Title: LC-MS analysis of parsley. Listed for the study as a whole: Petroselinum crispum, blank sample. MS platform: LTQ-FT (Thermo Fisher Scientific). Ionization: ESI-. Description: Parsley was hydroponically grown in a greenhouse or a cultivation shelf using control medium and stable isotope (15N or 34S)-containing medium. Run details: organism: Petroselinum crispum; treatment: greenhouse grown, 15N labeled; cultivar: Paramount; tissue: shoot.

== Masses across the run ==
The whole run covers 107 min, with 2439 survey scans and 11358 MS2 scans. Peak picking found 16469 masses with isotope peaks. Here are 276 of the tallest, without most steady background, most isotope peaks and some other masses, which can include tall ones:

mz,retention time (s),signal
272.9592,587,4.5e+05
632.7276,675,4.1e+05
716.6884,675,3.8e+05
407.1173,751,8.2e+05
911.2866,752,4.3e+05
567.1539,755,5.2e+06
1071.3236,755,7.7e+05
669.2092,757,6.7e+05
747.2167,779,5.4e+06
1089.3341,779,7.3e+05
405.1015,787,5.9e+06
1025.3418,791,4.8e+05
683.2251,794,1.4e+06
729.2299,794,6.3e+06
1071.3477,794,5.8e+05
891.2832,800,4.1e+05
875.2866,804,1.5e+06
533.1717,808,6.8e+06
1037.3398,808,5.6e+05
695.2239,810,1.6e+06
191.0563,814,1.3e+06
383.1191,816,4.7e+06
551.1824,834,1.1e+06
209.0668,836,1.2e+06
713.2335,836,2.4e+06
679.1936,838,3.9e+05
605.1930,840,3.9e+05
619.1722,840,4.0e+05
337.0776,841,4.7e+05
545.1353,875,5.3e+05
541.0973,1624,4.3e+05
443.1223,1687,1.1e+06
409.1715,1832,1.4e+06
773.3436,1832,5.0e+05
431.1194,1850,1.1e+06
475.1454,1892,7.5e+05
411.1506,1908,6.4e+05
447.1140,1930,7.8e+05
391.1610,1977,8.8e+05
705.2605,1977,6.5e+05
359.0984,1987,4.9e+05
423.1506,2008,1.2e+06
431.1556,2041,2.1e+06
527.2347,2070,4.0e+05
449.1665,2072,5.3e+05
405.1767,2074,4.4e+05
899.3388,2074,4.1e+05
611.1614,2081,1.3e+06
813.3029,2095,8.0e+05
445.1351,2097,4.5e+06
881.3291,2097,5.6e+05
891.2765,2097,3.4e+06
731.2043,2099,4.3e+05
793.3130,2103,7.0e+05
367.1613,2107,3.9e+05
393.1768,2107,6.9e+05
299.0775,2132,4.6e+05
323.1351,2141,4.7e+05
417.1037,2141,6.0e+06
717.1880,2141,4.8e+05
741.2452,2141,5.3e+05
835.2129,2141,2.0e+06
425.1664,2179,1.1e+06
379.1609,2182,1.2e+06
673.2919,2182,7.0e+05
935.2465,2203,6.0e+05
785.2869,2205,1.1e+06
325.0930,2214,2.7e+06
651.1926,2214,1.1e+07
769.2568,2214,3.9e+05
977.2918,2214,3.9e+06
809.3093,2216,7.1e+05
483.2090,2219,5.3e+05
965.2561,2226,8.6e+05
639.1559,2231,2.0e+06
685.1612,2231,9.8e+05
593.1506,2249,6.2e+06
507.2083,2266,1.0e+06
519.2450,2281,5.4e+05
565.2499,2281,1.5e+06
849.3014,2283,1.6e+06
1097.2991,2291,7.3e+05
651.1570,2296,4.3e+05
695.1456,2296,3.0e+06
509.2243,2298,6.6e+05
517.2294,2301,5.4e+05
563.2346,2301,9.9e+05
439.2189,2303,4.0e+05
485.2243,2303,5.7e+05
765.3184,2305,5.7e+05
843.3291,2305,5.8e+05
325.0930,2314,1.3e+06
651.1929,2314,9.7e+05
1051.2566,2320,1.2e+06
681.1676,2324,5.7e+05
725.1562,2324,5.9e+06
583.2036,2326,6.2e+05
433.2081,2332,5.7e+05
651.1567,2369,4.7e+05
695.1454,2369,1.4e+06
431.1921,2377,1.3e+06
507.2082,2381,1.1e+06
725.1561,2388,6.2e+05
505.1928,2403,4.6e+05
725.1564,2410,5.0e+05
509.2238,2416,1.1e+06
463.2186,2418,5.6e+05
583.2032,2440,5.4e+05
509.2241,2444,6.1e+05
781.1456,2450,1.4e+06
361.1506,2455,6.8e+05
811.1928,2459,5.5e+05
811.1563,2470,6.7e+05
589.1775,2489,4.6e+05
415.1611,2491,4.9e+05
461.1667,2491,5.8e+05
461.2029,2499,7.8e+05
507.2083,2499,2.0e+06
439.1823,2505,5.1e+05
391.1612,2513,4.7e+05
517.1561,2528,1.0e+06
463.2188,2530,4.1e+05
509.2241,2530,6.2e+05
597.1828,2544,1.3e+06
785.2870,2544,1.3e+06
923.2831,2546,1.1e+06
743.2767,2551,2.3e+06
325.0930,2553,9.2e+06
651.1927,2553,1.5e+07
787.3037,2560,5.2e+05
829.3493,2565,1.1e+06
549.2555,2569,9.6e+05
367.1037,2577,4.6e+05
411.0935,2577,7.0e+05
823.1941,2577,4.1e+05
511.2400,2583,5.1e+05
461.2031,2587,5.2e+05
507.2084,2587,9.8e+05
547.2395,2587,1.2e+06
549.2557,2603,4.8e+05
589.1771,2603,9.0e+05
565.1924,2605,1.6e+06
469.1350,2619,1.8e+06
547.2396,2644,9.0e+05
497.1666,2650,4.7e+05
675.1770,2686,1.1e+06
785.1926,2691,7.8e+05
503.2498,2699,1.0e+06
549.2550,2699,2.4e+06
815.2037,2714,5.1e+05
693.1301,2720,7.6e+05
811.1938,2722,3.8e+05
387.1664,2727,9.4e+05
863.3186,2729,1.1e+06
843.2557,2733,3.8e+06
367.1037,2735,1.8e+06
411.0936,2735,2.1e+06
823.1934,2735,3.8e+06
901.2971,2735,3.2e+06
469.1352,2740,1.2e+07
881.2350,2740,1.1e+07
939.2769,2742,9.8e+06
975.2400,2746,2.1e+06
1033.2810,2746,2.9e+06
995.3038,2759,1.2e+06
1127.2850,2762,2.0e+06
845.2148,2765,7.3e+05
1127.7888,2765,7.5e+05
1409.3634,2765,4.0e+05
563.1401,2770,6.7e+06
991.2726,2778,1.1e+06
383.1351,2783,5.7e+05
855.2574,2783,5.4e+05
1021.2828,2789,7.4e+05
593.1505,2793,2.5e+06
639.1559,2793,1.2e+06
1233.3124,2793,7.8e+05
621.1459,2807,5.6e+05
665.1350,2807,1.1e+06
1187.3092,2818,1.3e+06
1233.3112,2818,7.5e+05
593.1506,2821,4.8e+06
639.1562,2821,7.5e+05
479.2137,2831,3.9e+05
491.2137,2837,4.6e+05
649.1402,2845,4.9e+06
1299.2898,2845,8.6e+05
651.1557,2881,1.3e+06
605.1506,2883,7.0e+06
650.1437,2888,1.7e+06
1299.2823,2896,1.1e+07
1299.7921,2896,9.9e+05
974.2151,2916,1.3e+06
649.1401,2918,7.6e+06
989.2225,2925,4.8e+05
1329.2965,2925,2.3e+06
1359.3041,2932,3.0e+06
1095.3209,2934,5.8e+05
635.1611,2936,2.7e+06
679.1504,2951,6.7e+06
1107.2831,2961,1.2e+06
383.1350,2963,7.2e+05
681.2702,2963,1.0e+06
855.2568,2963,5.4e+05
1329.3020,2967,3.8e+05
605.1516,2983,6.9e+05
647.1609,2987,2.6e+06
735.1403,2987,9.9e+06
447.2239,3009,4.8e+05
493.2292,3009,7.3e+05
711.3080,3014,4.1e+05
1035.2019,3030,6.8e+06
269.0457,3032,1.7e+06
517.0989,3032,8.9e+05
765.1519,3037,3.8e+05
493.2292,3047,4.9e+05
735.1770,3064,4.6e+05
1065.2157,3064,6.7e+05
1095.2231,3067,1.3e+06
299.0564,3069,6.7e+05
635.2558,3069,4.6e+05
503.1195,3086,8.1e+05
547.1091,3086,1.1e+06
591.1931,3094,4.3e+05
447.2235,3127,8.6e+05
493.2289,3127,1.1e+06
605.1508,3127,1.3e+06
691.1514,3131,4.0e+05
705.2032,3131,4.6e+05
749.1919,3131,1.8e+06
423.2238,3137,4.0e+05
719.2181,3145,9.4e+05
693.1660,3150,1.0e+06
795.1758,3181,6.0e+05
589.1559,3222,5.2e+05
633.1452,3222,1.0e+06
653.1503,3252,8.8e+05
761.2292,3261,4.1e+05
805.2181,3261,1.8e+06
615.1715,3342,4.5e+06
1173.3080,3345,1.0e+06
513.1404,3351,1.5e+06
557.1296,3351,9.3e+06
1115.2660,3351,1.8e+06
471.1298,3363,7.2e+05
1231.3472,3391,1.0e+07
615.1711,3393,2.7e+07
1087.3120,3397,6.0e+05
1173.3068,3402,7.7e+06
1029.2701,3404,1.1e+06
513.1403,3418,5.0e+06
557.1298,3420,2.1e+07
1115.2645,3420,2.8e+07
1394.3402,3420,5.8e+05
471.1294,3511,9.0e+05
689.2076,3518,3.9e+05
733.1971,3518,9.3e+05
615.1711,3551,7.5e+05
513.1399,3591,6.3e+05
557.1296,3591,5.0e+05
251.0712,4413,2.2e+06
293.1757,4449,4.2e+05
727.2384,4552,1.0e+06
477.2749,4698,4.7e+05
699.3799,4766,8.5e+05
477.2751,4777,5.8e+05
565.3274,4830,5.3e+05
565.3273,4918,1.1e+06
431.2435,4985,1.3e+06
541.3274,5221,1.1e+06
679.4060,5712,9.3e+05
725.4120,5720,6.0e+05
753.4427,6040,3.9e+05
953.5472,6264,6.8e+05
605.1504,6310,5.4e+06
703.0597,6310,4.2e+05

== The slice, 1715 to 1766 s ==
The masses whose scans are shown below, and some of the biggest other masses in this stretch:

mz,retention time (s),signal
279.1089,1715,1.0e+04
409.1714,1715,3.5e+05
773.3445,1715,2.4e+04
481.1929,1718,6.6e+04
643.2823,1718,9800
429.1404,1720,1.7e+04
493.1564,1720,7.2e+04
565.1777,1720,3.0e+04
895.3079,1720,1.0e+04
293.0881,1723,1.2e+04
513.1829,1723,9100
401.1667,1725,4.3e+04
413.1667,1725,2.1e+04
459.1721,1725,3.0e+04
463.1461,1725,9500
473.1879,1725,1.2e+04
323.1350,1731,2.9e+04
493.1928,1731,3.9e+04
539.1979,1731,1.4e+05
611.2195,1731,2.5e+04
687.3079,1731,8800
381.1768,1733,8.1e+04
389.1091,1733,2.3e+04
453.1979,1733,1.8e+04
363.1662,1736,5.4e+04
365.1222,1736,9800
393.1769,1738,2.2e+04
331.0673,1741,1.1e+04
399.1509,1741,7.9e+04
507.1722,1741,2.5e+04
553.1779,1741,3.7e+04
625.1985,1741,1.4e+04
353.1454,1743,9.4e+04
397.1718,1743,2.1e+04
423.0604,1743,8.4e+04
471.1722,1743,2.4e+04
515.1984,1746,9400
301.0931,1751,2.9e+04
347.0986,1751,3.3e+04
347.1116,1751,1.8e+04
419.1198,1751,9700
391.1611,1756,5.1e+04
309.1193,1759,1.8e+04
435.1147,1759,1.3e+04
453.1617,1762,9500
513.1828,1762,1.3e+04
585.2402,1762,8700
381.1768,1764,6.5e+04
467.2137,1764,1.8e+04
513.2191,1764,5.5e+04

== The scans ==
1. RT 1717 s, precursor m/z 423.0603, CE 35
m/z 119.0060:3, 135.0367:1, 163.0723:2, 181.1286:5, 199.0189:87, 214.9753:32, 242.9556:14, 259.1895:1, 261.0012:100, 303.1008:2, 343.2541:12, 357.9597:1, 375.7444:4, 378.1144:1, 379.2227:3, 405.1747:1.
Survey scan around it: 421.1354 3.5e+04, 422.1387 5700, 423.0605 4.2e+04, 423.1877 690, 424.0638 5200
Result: Tentative formulas, best first: C15H21O10P2- 0.70. The first would be C15H22O10P2 as [M-H]-.

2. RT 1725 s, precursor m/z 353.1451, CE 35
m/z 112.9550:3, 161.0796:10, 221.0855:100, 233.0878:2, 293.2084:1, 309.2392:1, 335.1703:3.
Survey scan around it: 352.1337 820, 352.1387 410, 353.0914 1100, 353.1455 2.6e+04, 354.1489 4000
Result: Tentative formulas, best first: C18H26ClN2OS- 0.22.

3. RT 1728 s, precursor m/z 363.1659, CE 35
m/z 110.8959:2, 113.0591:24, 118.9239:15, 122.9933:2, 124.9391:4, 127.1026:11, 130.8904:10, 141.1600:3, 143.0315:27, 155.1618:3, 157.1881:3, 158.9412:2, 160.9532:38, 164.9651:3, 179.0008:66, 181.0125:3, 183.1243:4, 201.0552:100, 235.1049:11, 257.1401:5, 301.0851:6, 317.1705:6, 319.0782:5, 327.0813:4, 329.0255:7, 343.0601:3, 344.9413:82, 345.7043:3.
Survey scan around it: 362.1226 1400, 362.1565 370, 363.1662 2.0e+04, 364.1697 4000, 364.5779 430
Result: Best ion formula, uncertain: C16H27O9-. Another ion of the same compound would help confirm this. Some main peaks are unassigned, so the spectrum may be mixed.

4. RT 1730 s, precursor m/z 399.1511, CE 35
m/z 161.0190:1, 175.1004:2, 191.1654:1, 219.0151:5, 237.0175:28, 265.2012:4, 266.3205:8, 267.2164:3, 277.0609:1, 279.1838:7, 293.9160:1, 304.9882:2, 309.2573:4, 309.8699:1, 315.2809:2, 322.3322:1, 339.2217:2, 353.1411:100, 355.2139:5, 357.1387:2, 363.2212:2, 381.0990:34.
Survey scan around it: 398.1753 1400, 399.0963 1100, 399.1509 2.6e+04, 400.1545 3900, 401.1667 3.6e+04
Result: Best ion formula, uncertain: C15H27O12-.

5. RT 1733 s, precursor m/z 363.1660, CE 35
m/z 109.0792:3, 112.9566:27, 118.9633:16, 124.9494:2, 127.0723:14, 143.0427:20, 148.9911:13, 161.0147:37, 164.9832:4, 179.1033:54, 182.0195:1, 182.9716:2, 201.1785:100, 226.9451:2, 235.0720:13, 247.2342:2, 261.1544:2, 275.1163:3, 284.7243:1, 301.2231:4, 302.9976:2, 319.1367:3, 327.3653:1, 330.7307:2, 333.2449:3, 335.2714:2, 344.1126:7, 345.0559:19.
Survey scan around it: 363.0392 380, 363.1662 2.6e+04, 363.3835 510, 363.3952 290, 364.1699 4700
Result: Best ion formula, uncertain: C16H27O9-. Another ion of the same compound would help confirm this. Some main peaks are unassigned, so the spectrum may be mixed.

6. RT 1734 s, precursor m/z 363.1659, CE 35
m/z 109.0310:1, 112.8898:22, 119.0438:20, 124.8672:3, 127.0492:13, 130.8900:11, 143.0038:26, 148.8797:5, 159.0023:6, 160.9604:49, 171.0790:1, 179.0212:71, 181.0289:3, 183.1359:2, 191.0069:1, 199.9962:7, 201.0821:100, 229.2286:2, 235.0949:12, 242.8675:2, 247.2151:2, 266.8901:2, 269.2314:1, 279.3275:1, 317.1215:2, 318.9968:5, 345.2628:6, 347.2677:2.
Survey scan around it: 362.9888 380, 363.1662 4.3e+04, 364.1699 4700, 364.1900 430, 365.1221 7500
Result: Best ion formula, uncertain: C16H27O9-. Another ion of the same compound would help confirm this. Some main peaks are unassigned, so the spectrum may be mixed.

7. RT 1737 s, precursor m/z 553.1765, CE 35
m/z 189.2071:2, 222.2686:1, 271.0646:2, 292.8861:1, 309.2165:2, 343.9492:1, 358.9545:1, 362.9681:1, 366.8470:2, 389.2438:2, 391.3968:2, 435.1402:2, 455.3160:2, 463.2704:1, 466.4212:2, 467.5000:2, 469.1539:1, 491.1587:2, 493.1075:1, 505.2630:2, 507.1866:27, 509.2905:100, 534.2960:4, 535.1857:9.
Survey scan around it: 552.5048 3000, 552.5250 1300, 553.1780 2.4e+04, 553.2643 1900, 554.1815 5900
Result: Best ion formula, uncertain: C22H33O16-. Another ion of the same compound would help confirm this. Some main peaks are unassigned, so the spectrum may be mixed.

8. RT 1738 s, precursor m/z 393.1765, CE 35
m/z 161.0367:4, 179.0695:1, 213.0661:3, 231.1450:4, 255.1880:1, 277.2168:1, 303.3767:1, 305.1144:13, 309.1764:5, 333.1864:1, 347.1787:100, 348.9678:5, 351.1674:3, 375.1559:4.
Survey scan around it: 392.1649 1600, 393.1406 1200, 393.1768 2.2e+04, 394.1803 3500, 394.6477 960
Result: Best ion formula, uncertain: C17H29O10-. Some main peaks are unassigned, so the spectrum may be mixed.

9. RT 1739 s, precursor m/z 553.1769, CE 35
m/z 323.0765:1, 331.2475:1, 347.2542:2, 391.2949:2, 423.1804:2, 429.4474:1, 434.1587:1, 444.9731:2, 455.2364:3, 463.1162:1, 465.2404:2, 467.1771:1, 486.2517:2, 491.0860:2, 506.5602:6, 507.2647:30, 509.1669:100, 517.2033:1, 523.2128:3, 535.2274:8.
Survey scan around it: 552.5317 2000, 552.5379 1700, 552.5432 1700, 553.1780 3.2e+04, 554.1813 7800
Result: Best ion formula, uncertain: C22H33O16-. Another ion of the same compound would help confirm this. Some main peaks are unassigned, so the spectrum may be mixed.

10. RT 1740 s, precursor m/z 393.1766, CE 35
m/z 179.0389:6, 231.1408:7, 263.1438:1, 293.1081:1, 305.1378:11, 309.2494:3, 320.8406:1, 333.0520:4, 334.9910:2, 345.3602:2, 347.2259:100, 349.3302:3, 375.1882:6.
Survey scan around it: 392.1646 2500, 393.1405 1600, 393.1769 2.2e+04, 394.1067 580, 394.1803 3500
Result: Best ion formula, uncertain: C17H29O10-. This scan alone may not settle the call. Some main peaks are unassigned, so the spectrum may be mixed.

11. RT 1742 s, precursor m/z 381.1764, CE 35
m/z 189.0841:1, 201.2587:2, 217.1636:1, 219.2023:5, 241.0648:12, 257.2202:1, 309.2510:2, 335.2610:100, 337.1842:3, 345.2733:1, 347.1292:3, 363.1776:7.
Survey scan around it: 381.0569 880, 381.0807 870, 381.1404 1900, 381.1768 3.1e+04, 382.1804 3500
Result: Best ion formula, uncertain: C16H29O10-. This scan alone may not settle the call. Some main peaks are unassigned, so the spectrum may be mixed.

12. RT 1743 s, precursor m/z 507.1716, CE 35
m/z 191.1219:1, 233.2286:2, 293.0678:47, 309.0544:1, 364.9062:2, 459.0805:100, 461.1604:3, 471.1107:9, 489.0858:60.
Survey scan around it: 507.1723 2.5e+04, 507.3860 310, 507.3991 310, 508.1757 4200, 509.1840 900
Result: Best ion formula, uncertain: C19H30F3O12-. Another ion of the same compound would help confirm this. Some main peaks are unassigned, so the spectrum may be mixed.

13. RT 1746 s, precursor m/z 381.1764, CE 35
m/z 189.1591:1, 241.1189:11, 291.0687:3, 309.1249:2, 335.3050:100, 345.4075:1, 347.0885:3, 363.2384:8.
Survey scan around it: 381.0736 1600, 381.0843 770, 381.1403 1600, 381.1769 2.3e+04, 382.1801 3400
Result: Best ion formula, uncertain: C16H29O10-. This scan alone may not settle the call. Some main peaks are unassigned, so the spectrum may be mixed.

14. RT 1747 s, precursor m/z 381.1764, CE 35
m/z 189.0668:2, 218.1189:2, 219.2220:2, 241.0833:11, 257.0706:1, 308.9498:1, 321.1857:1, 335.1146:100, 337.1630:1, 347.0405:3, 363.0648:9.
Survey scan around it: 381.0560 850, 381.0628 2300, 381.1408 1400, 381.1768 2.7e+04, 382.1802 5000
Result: Best ion formula, uncertain: C16H29O10-. This scan alone may not settle the call. Some main peaks are unassigned, so the spectrum may be mixed.

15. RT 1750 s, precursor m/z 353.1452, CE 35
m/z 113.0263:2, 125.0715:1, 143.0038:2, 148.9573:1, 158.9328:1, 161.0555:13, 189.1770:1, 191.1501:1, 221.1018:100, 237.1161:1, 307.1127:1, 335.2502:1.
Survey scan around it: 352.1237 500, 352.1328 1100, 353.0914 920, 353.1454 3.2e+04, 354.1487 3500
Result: Best ion formula, uncertain: C14H25O10-.

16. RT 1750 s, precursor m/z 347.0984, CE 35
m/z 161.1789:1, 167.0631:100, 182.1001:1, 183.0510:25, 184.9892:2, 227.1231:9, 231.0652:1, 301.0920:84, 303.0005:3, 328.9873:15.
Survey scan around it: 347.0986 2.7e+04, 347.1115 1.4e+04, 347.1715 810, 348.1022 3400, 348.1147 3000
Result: Best ion formula, uncertain: C14H19O10-. Some main peaks are unassigned, so the spectrum may be mixed.

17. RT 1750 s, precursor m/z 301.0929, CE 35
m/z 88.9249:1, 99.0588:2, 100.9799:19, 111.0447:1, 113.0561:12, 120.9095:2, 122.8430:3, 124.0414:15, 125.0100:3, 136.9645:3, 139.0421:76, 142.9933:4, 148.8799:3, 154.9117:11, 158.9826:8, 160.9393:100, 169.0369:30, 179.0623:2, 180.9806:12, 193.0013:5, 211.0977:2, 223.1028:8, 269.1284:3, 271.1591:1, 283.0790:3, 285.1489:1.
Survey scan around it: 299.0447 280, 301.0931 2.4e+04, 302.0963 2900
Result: Best ion formula, uncertain: C13H17O8-. Some main peaks are unassigned, so the spectrum may be mixed.

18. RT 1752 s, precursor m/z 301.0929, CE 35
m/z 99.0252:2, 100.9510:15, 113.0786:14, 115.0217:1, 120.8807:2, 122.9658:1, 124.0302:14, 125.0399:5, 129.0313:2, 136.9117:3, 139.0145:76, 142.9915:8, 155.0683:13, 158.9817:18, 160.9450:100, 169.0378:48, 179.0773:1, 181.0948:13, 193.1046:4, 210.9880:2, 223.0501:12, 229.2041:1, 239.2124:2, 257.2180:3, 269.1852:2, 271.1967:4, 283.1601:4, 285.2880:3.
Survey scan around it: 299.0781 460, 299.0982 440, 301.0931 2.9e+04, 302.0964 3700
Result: Best ion formula, uncertain: C13H17O8-. This scan alone may not settle the call. Some main peaks are unassigned, so the spectrum may be mixed.

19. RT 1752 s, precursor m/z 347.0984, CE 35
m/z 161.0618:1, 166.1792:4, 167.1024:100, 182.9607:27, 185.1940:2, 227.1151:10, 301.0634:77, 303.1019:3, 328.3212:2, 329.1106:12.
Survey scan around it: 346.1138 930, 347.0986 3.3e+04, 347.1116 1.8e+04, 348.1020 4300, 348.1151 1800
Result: Best ion formula, uncertain: C14H19O10-. Another ion of the same compound would help confirm this. Some main peaks are unassigned, so the spectrum may be mixed.

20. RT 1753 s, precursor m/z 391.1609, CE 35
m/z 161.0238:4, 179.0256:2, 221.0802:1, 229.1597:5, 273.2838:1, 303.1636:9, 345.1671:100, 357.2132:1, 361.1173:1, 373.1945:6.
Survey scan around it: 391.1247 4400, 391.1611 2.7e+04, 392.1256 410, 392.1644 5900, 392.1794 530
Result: Best ion formula, uncertain: C17H27O10-. This scan alone may not settle the call. Some main peaks are unassigned, so the spectrum may be mixed.

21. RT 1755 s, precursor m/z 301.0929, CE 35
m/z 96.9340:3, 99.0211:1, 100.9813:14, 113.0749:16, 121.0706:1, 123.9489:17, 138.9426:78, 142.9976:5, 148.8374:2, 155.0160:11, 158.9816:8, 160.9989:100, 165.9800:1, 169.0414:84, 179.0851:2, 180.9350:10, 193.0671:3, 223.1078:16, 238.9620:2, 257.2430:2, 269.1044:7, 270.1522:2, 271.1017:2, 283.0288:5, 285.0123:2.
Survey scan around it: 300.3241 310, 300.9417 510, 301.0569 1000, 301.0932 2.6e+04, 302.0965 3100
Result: Best ion formula, uncertain: C13H17O8-. This scan alone may not settle the call. Some main peaks are unassigned, so the spectrum may be mixed.

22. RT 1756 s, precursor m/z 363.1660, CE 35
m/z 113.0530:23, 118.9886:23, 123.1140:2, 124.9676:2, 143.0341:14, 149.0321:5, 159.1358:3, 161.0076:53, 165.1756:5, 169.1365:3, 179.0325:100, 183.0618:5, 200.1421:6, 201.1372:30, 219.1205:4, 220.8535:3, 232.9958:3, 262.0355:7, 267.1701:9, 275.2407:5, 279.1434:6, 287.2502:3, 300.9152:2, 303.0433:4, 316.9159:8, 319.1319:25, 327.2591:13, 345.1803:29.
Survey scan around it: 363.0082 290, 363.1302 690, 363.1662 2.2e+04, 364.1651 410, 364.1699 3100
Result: Best ion formula, uncertain: C16H27O9-. Another ion of the same compound would help confirm this. Some main peaks are unassigned, so the spectrum may be mixed.

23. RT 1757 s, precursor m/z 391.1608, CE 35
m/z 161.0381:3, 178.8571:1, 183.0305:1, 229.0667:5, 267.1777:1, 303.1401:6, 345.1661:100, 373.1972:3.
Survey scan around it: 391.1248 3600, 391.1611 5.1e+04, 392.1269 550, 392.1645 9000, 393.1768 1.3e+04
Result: Best ion formula, uncertain: C17H27O10-. This scan alone may not settle the call. Some main peaks are unassigned, so the spectrum may be mixed.

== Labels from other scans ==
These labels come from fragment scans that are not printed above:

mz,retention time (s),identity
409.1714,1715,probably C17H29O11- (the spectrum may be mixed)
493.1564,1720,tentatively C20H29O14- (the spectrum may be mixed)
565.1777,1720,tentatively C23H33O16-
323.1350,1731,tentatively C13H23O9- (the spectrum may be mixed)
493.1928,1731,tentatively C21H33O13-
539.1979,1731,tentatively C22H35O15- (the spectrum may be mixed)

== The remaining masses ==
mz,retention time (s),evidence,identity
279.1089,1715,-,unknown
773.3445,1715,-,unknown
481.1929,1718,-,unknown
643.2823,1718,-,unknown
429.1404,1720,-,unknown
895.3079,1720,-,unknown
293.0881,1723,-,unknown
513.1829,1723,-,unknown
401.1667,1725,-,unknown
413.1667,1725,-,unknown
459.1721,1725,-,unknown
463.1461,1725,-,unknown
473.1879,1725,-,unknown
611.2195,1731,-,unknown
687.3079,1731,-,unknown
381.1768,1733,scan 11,tentatively C16H29O10- (the spectrum may be mixed)
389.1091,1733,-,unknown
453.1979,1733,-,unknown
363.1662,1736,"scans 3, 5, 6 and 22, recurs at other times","tentatively C16H27O9- (the spectrum may be mixed) (perhaps background, or a peak's tail)"
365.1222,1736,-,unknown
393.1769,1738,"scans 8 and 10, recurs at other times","tentatively C17H29O10- (the spectrum may be mixed) (perhaps background, or a peak's tail)"
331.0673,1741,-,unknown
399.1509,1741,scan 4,tentatively C15H27O12-
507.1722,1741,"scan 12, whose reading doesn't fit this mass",unknown
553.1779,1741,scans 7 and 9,tentatively C22H33O16- (the spectrum may be mixed)
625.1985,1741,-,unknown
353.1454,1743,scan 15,tentatively C14H25O10-
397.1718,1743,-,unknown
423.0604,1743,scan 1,unknown
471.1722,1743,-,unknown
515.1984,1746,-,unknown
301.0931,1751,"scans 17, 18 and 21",tentatively C13H17O8- (the spectrum may be mixed)
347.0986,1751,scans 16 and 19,tentatively C14H19O10- (the spectrum may be mixed)
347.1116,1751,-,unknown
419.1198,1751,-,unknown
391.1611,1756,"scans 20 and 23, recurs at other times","tentatively C17H27O10- (the spectrum may be mixed) (perhaps background, or a peak's tail)"
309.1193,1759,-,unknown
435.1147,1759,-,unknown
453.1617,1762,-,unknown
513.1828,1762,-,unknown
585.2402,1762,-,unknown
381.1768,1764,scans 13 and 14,tentatively C16H29O10- (the spectrum may be mixed)
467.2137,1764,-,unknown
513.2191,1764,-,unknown